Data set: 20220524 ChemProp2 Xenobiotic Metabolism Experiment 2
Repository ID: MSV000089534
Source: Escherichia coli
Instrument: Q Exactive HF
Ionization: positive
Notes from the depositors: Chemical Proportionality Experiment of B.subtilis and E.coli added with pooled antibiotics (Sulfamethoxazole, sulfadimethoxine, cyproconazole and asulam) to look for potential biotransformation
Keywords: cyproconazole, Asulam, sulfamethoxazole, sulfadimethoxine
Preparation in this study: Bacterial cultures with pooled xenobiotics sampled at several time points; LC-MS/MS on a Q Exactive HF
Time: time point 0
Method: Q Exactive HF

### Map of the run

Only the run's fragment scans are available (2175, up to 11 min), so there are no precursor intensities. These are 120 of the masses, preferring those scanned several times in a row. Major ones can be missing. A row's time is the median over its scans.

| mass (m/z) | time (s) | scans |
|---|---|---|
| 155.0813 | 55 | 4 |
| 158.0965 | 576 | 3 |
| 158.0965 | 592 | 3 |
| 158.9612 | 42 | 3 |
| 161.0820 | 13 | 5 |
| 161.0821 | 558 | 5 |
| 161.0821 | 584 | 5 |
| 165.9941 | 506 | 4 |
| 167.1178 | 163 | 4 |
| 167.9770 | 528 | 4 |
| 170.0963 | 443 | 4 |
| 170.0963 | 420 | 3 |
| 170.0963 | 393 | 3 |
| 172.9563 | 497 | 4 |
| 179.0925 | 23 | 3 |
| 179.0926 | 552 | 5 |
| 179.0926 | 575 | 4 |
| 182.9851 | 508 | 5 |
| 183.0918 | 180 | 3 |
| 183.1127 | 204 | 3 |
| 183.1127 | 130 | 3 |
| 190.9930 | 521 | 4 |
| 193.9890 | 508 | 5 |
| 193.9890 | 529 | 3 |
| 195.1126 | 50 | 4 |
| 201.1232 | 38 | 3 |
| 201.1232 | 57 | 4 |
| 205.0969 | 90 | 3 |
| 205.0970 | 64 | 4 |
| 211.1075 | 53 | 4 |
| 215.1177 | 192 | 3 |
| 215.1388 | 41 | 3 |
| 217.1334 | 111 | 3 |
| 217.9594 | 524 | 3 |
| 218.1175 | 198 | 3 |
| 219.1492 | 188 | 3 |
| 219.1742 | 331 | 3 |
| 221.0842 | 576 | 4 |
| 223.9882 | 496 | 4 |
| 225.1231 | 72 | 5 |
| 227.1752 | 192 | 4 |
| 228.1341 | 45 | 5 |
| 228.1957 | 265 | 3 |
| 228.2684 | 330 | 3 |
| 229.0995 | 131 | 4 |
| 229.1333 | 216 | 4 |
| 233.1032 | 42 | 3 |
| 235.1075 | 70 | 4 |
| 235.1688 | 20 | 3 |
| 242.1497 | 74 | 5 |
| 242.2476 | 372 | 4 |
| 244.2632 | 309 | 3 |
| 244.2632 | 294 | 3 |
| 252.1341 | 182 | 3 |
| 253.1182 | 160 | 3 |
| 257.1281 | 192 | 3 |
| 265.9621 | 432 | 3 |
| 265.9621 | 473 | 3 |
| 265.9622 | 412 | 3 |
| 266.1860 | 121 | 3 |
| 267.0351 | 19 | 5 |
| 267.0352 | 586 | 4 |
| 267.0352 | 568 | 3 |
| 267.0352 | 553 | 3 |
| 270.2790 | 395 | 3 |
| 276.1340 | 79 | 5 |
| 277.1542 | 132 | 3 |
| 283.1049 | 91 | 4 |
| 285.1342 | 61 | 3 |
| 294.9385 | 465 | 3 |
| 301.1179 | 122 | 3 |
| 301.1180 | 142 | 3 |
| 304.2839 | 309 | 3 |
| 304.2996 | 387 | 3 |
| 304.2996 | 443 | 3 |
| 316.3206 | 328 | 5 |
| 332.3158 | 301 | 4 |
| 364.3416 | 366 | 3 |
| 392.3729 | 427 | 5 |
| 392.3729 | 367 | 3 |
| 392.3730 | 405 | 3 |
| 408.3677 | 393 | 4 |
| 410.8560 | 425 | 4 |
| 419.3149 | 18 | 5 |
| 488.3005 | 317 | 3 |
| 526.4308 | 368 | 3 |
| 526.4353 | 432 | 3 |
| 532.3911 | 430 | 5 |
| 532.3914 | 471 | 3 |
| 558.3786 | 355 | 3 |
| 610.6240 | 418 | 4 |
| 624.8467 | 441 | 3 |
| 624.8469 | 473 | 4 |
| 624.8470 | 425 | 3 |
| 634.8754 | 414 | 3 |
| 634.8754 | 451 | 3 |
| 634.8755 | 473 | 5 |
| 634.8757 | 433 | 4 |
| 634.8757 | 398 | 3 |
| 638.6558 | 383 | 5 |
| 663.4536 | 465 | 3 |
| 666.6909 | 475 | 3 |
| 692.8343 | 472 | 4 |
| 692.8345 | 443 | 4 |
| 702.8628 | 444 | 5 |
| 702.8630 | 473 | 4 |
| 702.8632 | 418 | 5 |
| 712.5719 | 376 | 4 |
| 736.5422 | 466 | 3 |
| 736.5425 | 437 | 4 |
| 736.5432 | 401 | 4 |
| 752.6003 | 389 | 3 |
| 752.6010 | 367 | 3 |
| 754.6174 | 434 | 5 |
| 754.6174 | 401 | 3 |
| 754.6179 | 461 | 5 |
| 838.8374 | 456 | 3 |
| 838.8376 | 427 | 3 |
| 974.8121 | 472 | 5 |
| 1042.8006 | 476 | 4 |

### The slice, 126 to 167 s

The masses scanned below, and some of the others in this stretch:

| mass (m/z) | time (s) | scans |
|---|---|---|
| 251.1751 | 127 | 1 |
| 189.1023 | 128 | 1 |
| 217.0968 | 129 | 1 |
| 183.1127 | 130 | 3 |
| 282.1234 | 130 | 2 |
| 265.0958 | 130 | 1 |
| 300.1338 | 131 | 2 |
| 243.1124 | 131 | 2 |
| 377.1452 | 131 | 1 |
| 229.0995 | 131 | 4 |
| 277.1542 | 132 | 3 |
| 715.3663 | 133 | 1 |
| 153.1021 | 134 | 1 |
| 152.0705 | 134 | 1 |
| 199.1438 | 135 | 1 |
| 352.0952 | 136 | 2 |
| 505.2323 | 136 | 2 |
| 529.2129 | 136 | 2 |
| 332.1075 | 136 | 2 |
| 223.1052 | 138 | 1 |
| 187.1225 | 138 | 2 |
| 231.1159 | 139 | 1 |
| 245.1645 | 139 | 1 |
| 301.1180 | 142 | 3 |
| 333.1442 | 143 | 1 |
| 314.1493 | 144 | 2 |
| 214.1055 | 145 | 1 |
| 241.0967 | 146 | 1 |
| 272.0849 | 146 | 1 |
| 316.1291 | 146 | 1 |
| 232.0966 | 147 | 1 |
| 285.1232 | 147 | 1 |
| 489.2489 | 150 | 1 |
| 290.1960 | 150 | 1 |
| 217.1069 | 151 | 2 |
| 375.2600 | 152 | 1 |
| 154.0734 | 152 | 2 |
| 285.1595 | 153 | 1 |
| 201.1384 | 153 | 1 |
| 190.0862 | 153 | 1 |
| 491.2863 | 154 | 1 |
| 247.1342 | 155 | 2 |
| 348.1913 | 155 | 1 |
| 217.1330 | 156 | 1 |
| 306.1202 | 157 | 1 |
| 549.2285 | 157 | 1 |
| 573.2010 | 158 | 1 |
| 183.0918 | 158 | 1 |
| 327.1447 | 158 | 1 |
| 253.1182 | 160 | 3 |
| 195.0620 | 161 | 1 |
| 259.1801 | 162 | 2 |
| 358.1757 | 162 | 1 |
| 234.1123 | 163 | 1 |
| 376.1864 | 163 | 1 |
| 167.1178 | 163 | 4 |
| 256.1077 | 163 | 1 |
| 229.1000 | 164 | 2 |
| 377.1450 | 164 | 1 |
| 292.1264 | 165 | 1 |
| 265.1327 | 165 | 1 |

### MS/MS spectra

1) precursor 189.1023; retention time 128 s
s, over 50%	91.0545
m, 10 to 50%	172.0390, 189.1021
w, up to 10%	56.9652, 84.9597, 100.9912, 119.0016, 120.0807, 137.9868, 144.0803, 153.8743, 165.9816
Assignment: Tentative composition C11H13N2O+. Possibly formed in the source. Estimated probability 0.71.
Assigned peaks: m/z 91.0545 C7H7+ (loss of C4H6N2O) | m/z 120.0807 C8H10N+ (loss of C3H3NO) | m/z 144.0803 C10H10N+ (loss of CH3NO) | m/z 189.1021 precursor

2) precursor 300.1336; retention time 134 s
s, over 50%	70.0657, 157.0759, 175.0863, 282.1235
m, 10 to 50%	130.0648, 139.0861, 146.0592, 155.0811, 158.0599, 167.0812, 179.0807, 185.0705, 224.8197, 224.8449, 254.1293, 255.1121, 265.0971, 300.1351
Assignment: [M+H]+ of C16H17N3O3; a weak lead is O=C1C2CC3(O)c4ccccc4NC3N2C(=O)C2CCCN12 or something close to it. Estimated probability 0.52. Likely class: Indoles and derivatives.
Assigned peaks: m/z 70.0657 C4H8N+ | m/z 130.0648 C9H8N+ | m/z 139.0861 C7H11N2O+ | m/z 146.0592 C9H8NO+ | m/z 155.0811 C7H11N2O2+ | m/z 157.0759 C10H9N2+ | m/z 158.0599 C10H8NO+ | m/z 167.0812 C8H11N2O2+ | m/z 175.0863 C10H11N2O+ | m/z 179.0807 C9H11N2O2+ | m/z 185.0705 C11H9N2O+ | m/z 254.1293 C15H16N3O+ (loss of CH2O2) | m/z 255.1121 C15H15N2O2+ (loss of CH3NO) | m/z 265.0971 C16H13N2O2+ (loss of H2O + NH3) | m/z 282.1235 C16H16N3O2+ (loss of H2O) | m/z 300.1351 precursor

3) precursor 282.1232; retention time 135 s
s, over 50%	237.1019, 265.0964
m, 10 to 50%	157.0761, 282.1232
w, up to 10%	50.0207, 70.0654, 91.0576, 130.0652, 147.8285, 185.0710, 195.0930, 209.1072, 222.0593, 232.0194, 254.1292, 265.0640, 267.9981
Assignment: Comes out with scan 2, and together they fit one molecule, C16H17N3O3, as [M+H]+ there and [M+H-H2O]+ here. The ion is then C16H16N3O2+.
Possible structures for C16H15N3O2 [M+H]+ (probability): O=C1NC(=Cc2c[nH]c3ccccc23)C(=O)N2CCCC12 (27%) | something else (73%)
Assigned peaks: m/z 70.0654 C4H8N+ | m/z 130.0652 C9H8N+ | m/z 157.0761 C10H9N2+ | m/z 185.0710 C11H9N2O+ (loss of C5H7NO) | m/z 209.1072 C14H13N2+ (loss of C2H3NO2) | m/z 237.1019 C15H13N2O+ (loss of CH3NO) | m/z 254.1292 C15H16N3O+ (loss of CO) | m/z 265.0964 C16H13N2O2+ (loss of NH3) | m/z 282.1232 precursor

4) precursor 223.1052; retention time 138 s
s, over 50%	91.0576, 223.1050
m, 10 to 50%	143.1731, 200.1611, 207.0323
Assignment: Tentative composition C9H16N2NaO3+. Another ion of the same compound would help confirm this.

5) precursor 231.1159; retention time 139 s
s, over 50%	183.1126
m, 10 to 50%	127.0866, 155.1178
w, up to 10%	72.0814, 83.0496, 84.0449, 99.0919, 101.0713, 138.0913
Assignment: The ion is C10H19N2O2S+. Estimated probability 1.00.
Assigned peaks: m/z 101.0713 C4H9N2O+ | m/z 127.0866 C6H11N2O+ | m/z 138.0913 C8H12NO+ (loss of C2H7NOS) | m/z 155.1178 C8H15N2O+ (loss of C2H4OS) | m/z 183.1126 C9H15N2O2+ (loss of CH4S)

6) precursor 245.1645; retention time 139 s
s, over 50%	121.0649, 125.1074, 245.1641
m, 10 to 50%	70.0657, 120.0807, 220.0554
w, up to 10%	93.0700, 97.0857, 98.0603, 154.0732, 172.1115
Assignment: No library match. Formula candidates: C15H21N2O+ 0.82. Top candidate: [M+H]+ of C15H20N2O. If C15H21N2O+: peaks explained: 172.1115 C12H14N+, 125.1074 C7H13N2+, 121.0649 C8H9O+, 120.0807 C8H10N+, 98.0603 C5H8NO+, 93.0700 C7H9+, 70.0657 C4H8N+.

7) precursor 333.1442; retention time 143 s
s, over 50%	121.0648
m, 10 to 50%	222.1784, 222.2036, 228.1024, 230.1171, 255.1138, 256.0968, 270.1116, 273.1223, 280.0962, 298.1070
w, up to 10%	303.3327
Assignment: Tentative composition C17H21N2O5+. Estimated probability 0.79.
Assigned peaks: m/z 121.0648 C8H9O+ | m/z 228.1024 C14H14NO2+ | m/z 230.1171 C14H16NO2+ | m/z 255.1138 C15H15N2O2+ (loss of C2H6O3) | m/z 256.0968 C15H14NO3+ (loss of C2H7NO2) | m/z 270.1116 C16H16NO3+ (loss of CH5NO2) | m/z 280.0962 C17H14NO3+ (loss of 2 H2O + NH3) | m/z 298.1070 C17H16NO4+ (loss of H2O + NH3)

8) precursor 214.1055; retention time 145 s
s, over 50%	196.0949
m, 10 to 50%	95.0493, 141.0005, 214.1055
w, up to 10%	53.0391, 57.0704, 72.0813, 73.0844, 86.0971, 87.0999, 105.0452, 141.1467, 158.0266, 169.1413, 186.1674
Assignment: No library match. Formula: undetermined. Precursor loses H2O to 196.0949. Low-mass fragments fit 72.0813 C4H10N+.

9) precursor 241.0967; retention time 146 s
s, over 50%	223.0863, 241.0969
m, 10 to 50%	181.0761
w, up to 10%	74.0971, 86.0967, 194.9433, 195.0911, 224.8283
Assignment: Likely formula C14H12N2O2 ([M+H]+, ion C14H13N2O2+). Estimated probability 0.82.
Possible structures for C14H12N2O2 [M+H]+ (probability): O=C(O)CCc1nccc2c1[nH]c1ccccc12 (15%) | something else (85%)
Assigned peaks: m/z 181.0761 C12H9N2+ (loss of C2H4O2) | m/z 195.0911 C13H11N2+ (loss of CH2O2) | m/z 223.0863 C14H11N2O+ (loss of H2O) | m/z 241.0969 precursor

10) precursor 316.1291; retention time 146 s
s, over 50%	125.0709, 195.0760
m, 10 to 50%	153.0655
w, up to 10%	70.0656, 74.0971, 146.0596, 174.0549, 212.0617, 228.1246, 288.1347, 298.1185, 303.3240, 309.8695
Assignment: Likely formula C16H17N3O4 ([M+H]+, ion C16H18N3O4+). Estimated probability 0.99.
Possible structures for C16H17N3O4 [M+H]+ (probability): Asperochramide D, O=C1NC(CC2(O)C(=O)Nc3ccccc32)C(=O)N2CCCC12 (8%) | O=CNc1ccccc1C(=O)CC1NC(=O)C2CCCN2C1=O (in silico) (4%) | something else (88%)
Assigned peaks: m/z 70.0656 C4H8N+ | m/z 125.0709 C6H9N2O+ | m/z 146.0596 C9H8NO+ | m/z 153.0655 C7H9N2O2+ | m/z 174.0549 C10H8NO2+ | m/z 195.0760 C9H11N2O3+ | m/z 298.1185 C16H16N3O3+ (loss of H2O)

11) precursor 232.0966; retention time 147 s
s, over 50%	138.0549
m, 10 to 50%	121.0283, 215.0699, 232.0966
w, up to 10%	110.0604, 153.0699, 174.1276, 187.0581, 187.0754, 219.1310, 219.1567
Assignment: The ion is C13H14NO3+. Estimated probability 0.99.
Assigned peaks: m/z 110.0604 C6H8NO+ | m/z 121.0283 C7H5O2+ | m/z 138.0549 C7H8NO2+ (loss of C6H6O) | m/z 215.0699 C13H11O3+ (loss of NH3) | m/z 232.0966 precursor

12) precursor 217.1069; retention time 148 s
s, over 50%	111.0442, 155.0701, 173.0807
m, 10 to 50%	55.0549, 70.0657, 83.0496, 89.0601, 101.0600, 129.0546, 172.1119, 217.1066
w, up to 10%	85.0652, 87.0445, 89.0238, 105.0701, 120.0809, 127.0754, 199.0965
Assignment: The ion is best explained as C10H17O5+.
Assigned peaks: m/z 55.0549 C4H7+ | m/z 83.0496 C5H7O+ | m/z 85.0652 C5H9O+ | m/z 87.0445 C4H7O2+ | m/z 89.0238 C3H5O3+ | m/z 89.0601 C4H9O2+ | m/z 101.0600 C5H9O2+ | m/z 111.0442 C6H7O2+ | m/z 127.0754 C7H11O2+ (loss of C3H6O3) | m/z 129.0546 C6H9O3+ (loss of C4H8O2) | m/z 155.0701 C8H11O3+ (loss of C2H6O2) | m/z 173.0807 C8H13O4+ (loss of C2H4O) | m/z 199.0965 C10H15O4+ (loss of H2O) | m/z 217.1066 precursor

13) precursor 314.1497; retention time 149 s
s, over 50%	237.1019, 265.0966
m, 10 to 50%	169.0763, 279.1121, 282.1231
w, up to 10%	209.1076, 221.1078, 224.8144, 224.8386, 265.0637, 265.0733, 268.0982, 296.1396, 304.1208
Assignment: Tentative composition C17H20N3O3+. Estimated probability 0.73.
Assigned peaks: m/z 169.0763 C11H9N2+ | m/z 237.1019 C15H13N2O+ (loss of C2H7NO2) | m/z 265.0966 C16H13N2O2+ | m/z 279.1121 C17H15N2O2+ (loss of H2O + NH3) | m/z 282.1231 C16H16N3O2+ (loss of CH4O)

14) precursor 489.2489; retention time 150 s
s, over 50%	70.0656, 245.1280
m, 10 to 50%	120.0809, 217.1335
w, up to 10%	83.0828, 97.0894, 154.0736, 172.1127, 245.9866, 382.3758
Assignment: The ion is C28H33N4O4+. Estimated probability 1.00. Likely class: Carboxylic acids and derivatives.
Assigned peaks: m/z 70.0656 C4H8N+ | m/z 120.0809 C8H10N+ | m/z 172.1127 C12H14N+ | m/z 217.1335 C13H17N2O+ | m/z 245.1280 C14H17N2O2+

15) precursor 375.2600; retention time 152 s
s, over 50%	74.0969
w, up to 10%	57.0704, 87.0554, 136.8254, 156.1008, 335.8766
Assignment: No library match. Formula: undetermined. Low-mass fragments fit 87.0554 C3H7N2O+, 57.0704 C4H9+.

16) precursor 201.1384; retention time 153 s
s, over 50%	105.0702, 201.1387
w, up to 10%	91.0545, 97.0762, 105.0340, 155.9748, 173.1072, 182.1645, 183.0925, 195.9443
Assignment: The ion is C13H17N2+. Estimated probability 0.98.
Assigned peaks: m/z 91.0545 C7H7+ | m/z 97.0762 C5H9N2+ | m/z 105.0702 C8H9+ (loss of C5H8N2) | m/z 173.1072 C11H13N2+ (loss of C2H4) | m/z 201.1387 precursor

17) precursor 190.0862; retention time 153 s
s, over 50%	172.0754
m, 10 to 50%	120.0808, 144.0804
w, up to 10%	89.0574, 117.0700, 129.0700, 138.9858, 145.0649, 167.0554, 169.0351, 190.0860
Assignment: Likely formula C11H11NO2 ([M+H]+, ion C11H12NO2+). Estimated probability 0.86.
Assigned peaks: m/z 120.0808 C8H10N+ (loss of C3H2O2) | m/z 129.0700 C10H9+ (loss of CH3NO2) | m/z 144.0804 C10H10N+ (loss of CH2O2) | m/z 172.0754 C11H10NO+ (loss of H2O) | m/z 190.0860 precursor

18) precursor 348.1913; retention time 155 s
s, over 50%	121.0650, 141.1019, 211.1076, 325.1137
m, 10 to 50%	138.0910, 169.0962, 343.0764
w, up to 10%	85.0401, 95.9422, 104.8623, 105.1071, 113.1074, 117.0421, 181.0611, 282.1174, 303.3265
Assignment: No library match. Formula: undetermined. Low-mass fragments fit 141.1019 C7H13N2O+, 138.0910 C8H12NO+, 121.0650 C8H9O+, 113.1074 C6H13N2+, 85.0401 C3H5N2O+.

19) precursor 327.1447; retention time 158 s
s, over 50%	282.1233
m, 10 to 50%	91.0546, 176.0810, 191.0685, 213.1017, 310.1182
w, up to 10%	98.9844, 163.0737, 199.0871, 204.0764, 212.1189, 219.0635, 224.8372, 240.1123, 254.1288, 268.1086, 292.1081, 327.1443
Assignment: Likely formula C17H18N4O3 ([M+H]+, ion C17H19N4O3+). Estimated probability 0.98.
Assigned peaks: m/z 91.0546 C7H7+ | m/z 176.0810 C9H10N3O+ | m/z 191.0685 C9H9N3O2+• | m/z 204.0764 C10H10N3O2+ | m/z 213.1017 C13H13N2O+ | m/z 254.1288 C15H16N3O+ (loss of C2H3NO2) | m/z 268.1086 C15H14N3O2+ (loss of C2H5NO) | m/z 282.1233 C16H16N3O2+ (loss of CH3NO) | m/z 310.1182 C17H16N3O3+ (loss of NH3) | m/z 327.1443 precursor

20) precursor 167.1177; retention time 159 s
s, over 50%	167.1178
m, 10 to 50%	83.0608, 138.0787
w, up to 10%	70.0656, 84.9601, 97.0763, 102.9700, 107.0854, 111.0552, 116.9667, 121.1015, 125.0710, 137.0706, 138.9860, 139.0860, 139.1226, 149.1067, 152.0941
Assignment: Likely formula C9H14N2O ([M+H]+, ion C9H15N2O+). Estimated probability 0.93.
Possible structures for C9H14N2O [M+H]+ (probability): CCC(C)c1nccnc1OC (25%) | CCC(C)c1cnc(C)c(O)n1 (in silico) (3%) | CCC(C)c1ncc(C)[nH]c1=O (in silico) (3%) | something else (69%)
Assigned peaks: m/z 70.0656 C4H8N+ (loss of C5H7NO) | m/z 83.0608 C4H7N2+ (loss of C5H8O) | m/z 97.0763 C5H9N2+ (loss of C4H6O) | m/z 107.0854 C8H11+ (loss of CH4N2O) | m/z 111.0552 C5H7N2O+ (loss of C4H8) | m/z 125.0710 C6H9N2O+ (loss of C3H6) | m/z 137.0706 C7H9N2O+ (loss of C2H6) | m/z 138.0787 C7H10N2O+• | m/z 139.0860 C7H11N2O+ (loss of C2H4) | m/z 139.1226 C8H15N2+ (loss of CO) | m/z 149.1067 C9H13N2+ (loss of H2O) | m/z 167.1178 precursor

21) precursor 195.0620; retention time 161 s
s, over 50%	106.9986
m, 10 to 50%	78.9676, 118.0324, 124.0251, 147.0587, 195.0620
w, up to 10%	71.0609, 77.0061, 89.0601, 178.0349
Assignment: The ion is C6H15N2OS2+. Estimated probability 0.99.
Assigned peaks: m/z 71.0609 C3H7N2+ | m/z 77.0061 C2H5OS+ | m/z 78.9676 CH3S2+ | m/z 106.9986 C3H7S2+ (loss of C3H8N2O) | m/z 118.0324 C4H8NOS+ (loss of C2H7NS) | m/z 124.0251 C3H10NS2+ (loss of C3H5NO) | m/z 147.0587 C5H11N2OS+ (loss of CH4S) | m/z 178.0349 C6H12NOS2+ (loss of NH3) | m/z 195.0620 precursor

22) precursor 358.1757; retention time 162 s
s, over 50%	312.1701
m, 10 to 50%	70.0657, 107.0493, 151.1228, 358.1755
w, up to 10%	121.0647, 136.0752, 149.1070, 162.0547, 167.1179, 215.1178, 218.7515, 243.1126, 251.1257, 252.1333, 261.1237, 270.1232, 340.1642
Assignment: The ion is C19H24N3O4+. Estimated probability 0.99.
Assigned peaks: m/z 70.0657 C4H8N+ | m/z 107.0493 C7H7O+ | m/z 151.1228 C9H15N2+ | m/z 162.0547 C9H8NO2+ | m/z 167.1179 C9H15N2O+ | m/z 243.1126 C14H15N2O2+ | m/z 312.1701 C18H22N3O2+ (loss of CH2O2) | m/z 358.1755 precursor

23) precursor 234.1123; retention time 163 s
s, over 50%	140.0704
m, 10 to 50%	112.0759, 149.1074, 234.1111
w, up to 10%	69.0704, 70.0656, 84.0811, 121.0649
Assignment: Likely formula C13H15NO3 ([M+H]+, ion C13H16NO3+). Estimated probability 0.72.
Possible structures for C13H15NO3 [M+H]+ (probability): 1-(2-phenoxyethyl)piperidine-2,6-dione, O=C1CCCC(=O)N1CCOc1ccccc1 (17%) | something else (83%)
Assigned peaks: m/z 69.0704 C5H9+ | m/z 84.0811 C5H10N+ | m/z 112.0759 C6H10NO+ | m/z 140.0704 C7H10NO2+ (loss of C6H6O) | m/z 234.1111 precursor

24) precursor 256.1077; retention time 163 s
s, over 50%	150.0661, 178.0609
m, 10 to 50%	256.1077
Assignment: Likely formula C14H13N3O2 ([M+H]+, ion C14H14N3O2+). Estimated probability 0.98.
Assigned peaks: m/z 150.0661 C7H8N3O+ | m/z 178.0609 C8H8N3O2+ (loss of C6H6) | m/z 256.1077 precursor

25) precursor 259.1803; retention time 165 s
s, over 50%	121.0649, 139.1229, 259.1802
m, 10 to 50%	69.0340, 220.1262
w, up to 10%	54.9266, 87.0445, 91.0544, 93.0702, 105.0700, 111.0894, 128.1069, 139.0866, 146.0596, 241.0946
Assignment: The ion is C16H23N2O+. Estimated probability 0.98.
Assigned peaks: m/z 69.0340 C4H5O+ | m/z 93.0702 C7H9+ | m/z 121.0649 C8H9O+ | m/z 139.0866 C7H11N2O+ | m/z 139.1229 C8H15N2+ | m/z 259.1802 precursor

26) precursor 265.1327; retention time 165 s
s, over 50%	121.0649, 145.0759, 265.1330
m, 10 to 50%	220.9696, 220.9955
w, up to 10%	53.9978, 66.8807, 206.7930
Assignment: Likely formula C17H16N2O ([M+H]+, ion C17H17N2O+). This scan alone may not settle the call. Estimated probability 0.82.
Possible structures for C17H16N2O [M+H]+ (probability): Oc1ccc(CCN=Cc2c[nH]c3ccccc23)cc1 (in silico) (10%) | something else (90%)
Assigned peaks: m/z 53.9978 C2NO+ | m/z 121.0649 C8H9O+ | m/z 145.0759 C9H9N2+ | m/z 265.1330 precursor

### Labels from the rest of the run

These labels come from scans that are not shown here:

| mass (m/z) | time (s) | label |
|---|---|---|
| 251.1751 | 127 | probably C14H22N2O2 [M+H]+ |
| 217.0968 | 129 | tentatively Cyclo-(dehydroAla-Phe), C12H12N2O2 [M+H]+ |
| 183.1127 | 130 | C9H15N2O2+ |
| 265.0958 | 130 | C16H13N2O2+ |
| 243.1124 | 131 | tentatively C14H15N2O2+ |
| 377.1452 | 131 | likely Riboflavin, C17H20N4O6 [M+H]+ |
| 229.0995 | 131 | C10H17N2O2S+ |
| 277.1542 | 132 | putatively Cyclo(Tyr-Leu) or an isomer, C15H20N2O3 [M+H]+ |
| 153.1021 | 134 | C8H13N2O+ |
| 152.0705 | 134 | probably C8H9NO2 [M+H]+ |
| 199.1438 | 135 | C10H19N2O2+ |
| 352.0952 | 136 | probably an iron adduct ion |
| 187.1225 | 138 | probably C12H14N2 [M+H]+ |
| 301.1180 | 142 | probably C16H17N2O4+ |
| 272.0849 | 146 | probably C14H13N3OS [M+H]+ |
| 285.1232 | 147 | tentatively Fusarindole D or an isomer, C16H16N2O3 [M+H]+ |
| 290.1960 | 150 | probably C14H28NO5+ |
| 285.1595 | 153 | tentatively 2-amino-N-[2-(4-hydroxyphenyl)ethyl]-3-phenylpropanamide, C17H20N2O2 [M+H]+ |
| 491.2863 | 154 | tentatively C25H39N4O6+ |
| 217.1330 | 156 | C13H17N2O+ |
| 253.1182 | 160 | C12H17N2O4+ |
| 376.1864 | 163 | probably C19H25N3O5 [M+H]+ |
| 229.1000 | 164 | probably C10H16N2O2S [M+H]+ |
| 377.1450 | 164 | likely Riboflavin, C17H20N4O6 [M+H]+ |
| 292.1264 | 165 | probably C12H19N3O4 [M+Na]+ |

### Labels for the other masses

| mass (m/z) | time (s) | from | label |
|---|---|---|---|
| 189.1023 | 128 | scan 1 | tentatively C11H13N2O+ |
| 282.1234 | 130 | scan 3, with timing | probably [M+H-H2O]+ of the molecule that gives 300.1338 (tentatively O=C1C2CC3(O)c4ccccc4NC3N2C(=O)C2CCCN12 or an isomer) |
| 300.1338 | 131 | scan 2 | tentatively O=C1C2CC3(O)c4ccccc4NC3N2C(=O)C2CCCN12 or an isomer, C16H17N3O3 [M+H]+ |
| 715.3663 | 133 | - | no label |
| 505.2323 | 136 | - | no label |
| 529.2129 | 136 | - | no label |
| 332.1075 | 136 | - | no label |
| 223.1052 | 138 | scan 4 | tentatively C9H16N2NaO3+ |
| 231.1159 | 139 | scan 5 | C10H19N2O2S+ |
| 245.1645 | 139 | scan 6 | no label |
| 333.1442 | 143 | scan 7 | tentatively C17H21N2O5+ |
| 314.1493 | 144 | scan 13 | tentatively C17H20N3O3+ |
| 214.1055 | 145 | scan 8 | no label |
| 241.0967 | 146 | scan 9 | probably C14H12N2O2 [M+H]+ |
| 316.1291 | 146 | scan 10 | probably C16H17N3O4 [M+H]+ |
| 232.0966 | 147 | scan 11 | C13H14NO3+ |
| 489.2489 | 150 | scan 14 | C28H33N4O4+ |
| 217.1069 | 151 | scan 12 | C10H17O5+ |
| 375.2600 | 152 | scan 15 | no label |
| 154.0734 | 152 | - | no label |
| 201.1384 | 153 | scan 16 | C13H17N2+ |
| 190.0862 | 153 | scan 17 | probably C11H11NO2 [M+H]+ |
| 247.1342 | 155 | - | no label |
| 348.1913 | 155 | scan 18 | no label |
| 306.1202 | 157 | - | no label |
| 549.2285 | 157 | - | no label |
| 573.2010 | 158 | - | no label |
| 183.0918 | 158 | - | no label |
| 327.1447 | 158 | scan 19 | probably C17H18N4O3 [M+H]+ |
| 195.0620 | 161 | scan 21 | C6H15N2OS2+ |
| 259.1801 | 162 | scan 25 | C16H23N2O+ |
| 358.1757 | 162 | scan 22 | C19H24N3O4+ |
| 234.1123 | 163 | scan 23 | probably C13H15NO3 [M+H]+ |
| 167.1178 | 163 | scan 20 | probably C9H14N2O [M+H]+ |
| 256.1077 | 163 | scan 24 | probably C14H13N3O2 [M+H]+ |
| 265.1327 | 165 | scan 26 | probably C17H16N2O [M+H]+ |

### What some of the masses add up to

- At 131 s, 2 masses probably come from one molecule, tentatively O=C1C2CC3(O)c4ccccc4NC3N2C(=O)C2CCCN12 or an isomer (C16H17N3O3): 300.1338 [M+H]+ and 282.1234 [M+H-H2O]+.